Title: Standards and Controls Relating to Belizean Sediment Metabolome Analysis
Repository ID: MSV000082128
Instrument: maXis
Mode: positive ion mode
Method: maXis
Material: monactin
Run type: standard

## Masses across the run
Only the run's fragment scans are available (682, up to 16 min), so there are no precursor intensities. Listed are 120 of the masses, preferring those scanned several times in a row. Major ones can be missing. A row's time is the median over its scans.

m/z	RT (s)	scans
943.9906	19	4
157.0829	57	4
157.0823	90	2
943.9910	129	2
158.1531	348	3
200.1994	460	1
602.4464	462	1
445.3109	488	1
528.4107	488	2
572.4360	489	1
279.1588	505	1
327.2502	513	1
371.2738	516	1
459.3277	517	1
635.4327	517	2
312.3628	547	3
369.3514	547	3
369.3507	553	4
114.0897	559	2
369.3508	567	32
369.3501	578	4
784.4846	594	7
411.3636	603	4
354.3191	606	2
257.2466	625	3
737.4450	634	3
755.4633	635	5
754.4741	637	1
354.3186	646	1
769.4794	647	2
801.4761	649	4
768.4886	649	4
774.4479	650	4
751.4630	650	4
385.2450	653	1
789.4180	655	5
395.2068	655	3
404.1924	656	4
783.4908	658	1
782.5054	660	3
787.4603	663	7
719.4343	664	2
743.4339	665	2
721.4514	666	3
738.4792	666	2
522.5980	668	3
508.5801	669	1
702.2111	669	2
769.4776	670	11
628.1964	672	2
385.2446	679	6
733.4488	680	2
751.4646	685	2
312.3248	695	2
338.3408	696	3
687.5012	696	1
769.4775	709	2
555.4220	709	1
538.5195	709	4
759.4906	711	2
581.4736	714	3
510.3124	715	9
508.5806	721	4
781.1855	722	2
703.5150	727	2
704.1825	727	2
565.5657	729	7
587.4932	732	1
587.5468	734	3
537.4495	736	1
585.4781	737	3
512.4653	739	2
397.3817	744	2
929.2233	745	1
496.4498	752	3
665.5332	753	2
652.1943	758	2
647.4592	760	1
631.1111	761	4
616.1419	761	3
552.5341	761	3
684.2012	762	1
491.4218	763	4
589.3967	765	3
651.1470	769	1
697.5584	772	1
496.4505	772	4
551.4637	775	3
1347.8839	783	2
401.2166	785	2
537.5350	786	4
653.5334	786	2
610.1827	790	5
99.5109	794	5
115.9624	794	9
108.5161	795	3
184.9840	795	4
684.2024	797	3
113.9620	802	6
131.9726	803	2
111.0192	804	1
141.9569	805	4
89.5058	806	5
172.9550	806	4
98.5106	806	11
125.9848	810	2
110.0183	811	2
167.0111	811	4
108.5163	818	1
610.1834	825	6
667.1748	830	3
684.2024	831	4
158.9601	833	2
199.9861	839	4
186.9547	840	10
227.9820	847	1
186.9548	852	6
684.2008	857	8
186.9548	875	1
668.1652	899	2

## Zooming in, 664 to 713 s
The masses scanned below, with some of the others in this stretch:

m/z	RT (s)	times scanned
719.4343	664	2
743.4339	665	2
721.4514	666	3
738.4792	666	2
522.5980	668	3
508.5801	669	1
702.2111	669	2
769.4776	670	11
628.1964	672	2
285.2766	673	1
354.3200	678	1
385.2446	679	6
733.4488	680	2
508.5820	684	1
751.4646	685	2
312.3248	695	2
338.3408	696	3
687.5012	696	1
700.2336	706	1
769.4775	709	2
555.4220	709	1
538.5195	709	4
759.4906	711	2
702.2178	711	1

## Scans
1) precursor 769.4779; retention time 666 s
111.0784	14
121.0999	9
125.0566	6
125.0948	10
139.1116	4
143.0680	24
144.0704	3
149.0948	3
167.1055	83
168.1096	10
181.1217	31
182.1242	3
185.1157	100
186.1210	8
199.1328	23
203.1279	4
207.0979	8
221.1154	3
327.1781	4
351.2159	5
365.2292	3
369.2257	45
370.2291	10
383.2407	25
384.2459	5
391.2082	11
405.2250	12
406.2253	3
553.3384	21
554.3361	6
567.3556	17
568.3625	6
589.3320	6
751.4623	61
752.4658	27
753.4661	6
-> Neutral losses: H2O to 751.4623. By mass alone: 121.0999 C9H13+. No confident formula. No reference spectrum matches.

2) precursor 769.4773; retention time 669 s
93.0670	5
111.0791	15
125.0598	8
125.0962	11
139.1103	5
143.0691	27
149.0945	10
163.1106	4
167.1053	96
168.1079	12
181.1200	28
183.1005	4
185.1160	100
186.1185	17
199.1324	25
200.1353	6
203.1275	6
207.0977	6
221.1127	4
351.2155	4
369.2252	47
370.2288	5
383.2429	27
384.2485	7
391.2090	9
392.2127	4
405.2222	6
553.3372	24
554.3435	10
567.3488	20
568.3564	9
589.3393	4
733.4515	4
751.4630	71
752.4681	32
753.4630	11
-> Neutral losses: H2O to 751.4630. By mass alone: 143.0691 C7H11O3+. No confident formula. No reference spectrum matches.

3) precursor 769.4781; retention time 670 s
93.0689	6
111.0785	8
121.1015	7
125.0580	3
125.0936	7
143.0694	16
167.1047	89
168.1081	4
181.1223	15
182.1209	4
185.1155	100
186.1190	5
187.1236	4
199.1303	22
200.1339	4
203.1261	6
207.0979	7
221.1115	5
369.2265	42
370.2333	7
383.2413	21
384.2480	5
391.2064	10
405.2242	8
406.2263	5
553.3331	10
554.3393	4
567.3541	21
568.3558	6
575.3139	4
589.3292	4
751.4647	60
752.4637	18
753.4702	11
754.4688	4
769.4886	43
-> Neutral losses: H2O to 751.4647. By mass alone: 143.0694 C7H11O3+, 93.0689 C7H9+. No confident formula. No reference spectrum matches.

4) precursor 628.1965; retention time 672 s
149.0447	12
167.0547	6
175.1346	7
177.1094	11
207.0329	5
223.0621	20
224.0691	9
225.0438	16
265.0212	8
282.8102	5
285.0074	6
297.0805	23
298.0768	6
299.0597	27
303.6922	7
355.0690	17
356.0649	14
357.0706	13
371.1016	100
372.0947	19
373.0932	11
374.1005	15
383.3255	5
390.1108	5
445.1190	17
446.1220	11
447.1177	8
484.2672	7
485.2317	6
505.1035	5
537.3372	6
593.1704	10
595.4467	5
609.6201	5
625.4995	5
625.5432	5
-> Likely siloxane background ion. A better scan would help confirm this. (p = 0.93)

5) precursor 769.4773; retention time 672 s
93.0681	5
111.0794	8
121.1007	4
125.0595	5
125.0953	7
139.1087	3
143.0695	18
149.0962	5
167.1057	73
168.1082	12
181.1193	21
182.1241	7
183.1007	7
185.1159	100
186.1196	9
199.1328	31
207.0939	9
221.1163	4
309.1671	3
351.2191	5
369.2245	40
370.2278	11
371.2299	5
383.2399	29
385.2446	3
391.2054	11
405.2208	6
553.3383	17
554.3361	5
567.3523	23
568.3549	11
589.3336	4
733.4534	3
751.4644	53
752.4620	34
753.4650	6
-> Neutral losses: H2O to 751.4644. By mass alone: 143.0695 C7H11O3+, 125.0953 C8H13O+, 125.0595 C7H9O2+, 111.0794 C7H11O+. No confident formula. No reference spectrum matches.

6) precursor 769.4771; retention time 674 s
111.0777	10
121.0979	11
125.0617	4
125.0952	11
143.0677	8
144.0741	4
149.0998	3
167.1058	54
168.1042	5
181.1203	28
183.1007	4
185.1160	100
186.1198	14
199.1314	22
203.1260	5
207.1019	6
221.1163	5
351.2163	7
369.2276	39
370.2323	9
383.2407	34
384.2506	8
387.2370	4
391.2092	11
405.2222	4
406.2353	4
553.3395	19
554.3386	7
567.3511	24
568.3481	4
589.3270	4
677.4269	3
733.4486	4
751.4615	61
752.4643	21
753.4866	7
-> Neutral losses: H2O to 751.4615. By mass alone: 167.1058 C10H15O2+, 125.0952 C8H13O+. No confident formula. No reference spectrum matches.

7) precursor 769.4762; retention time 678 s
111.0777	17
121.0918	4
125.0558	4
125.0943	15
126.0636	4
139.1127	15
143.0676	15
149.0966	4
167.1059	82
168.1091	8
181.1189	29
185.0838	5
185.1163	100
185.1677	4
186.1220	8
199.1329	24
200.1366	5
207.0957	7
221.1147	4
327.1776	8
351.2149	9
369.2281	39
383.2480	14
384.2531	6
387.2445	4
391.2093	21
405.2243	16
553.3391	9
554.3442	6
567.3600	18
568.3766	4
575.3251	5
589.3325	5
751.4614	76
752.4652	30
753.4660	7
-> Neutral losses: H2O to 751.4614. By mass alone: 167.1059 C10H15O2+. No confident formula. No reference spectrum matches.

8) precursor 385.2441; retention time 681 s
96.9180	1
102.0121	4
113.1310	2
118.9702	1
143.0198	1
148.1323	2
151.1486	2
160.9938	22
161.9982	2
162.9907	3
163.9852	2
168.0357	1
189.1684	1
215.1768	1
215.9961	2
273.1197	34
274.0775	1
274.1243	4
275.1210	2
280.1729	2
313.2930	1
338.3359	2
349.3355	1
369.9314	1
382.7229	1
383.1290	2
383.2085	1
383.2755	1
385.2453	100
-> By mass alone: 148.1323 C7H18NO2+, 113.1310 C8H17+. No confident formula. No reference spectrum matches.

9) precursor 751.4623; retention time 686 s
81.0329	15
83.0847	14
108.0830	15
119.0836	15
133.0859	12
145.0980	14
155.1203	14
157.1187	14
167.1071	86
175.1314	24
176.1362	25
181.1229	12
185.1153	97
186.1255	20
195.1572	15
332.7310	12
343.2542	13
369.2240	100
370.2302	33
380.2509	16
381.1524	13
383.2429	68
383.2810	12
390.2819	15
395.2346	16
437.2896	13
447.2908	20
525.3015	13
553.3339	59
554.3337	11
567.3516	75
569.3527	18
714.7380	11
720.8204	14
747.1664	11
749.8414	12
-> Likely Monactin, CCC1CC2CCC(O2)C(C)C(=O)OC(C)CC2CCC(O2)C(C)C(=O)OC(C)CC2CCC(O2)C(C)C(=O)OC(C)CC2CCC(O2)C(C)C(=O)O1 (C41H66O12, [M+H]+).

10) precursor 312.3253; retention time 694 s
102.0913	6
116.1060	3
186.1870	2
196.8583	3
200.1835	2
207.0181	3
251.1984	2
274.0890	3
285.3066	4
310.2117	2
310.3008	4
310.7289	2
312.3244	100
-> Best ion formula, uncertain: C20H42NO+.

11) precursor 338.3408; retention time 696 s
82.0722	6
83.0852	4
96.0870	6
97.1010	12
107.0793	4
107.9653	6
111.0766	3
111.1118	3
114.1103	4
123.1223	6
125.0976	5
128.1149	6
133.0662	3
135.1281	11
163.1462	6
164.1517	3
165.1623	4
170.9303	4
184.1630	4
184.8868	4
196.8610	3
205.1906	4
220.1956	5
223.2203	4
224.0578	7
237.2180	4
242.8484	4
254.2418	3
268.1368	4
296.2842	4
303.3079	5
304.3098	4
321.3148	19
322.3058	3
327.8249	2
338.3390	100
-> Best ion formula, uncertain: C22H44NO+.

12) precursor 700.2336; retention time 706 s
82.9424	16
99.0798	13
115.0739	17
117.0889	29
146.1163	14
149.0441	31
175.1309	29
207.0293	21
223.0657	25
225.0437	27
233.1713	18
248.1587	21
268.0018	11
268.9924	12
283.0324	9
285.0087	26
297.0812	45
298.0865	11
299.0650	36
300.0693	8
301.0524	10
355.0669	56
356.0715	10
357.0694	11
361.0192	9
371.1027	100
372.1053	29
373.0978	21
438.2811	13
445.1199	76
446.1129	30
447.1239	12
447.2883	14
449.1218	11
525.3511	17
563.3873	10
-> By mass alone: 146.1163 C7H16NO2+, 99.0798 C6H11O+. No confident formula. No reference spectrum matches.

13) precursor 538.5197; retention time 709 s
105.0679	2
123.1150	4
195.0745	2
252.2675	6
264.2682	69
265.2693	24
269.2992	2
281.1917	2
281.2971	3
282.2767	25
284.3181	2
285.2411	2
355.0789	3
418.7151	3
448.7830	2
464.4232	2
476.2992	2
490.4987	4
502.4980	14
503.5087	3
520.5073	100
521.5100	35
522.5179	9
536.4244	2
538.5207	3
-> The fragments point to ceramide: Cer 18:1;O2/16:0, C34H67NO3, [M+H]+. Double-bond positions are not determined.
Peak assignments: 538.5207 C34H68NO3+ (precursor); 520.5073 C34H66NO2+ (H2O lost); 282.2767 C18H36NO+; 252.2675 C17H34N+

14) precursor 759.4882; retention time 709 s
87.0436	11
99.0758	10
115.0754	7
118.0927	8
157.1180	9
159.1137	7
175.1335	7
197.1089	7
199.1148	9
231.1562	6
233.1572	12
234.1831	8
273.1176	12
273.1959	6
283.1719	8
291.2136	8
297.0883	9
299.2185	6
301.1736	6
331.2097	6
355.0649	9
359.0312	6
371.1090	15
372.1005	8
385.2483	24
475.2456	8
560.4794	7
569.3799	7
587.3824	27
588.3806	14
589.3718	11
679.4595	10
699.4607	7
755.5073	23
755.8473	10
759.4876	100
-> By mass alone: 87.0436 C4H7O2+. No confident formula. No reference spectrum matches.

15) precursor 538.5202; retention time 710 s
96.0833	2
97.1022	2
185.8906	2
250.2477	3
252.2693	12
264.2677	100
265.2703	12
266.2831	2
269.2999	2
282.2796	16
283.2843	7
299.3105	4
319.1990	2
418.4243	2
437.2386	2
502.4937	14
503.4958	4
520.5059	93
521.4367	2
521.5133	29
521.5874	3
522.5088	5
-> [M+H]+ of Cer 18:1;O2/16:0, C34H67NO3; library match, given at the level the spectrum supports. Compound class: ceramide.
Peak assignments: 520.5059 C34H66NO2+ (H2O lost); 264.2677 C18H34N+

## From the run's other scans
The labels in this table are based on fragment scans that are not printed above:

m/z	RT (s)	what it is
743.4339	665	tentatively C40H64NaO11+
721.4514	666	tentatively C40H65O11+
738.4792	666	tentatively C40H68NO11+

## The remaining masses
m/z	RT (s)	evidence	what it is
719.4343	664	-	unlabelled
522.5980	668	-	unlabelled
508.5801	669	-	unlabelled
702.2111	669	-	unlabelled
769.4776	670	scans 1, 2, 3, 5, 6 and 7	unlabelled
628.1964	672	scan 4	probably a siloxane background ion
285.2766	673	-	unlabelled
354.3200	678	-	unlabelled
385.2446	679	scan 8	unlabelled
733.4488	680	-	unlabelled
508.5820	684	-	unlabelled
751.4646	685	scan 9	likely Monactin, C41H66O12 [M+H]+
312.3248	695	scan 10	tentatively C20H42NO+
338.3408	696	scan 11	tentatively C22H44NO+
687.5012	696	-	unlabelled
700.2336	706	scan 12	unlabelled
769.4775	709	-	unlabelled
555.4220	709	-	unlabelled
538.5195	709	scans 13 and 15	Cer 18:1;O2/16:0, C34H67NO3 [M+H]+
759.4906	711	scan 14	unlabelled
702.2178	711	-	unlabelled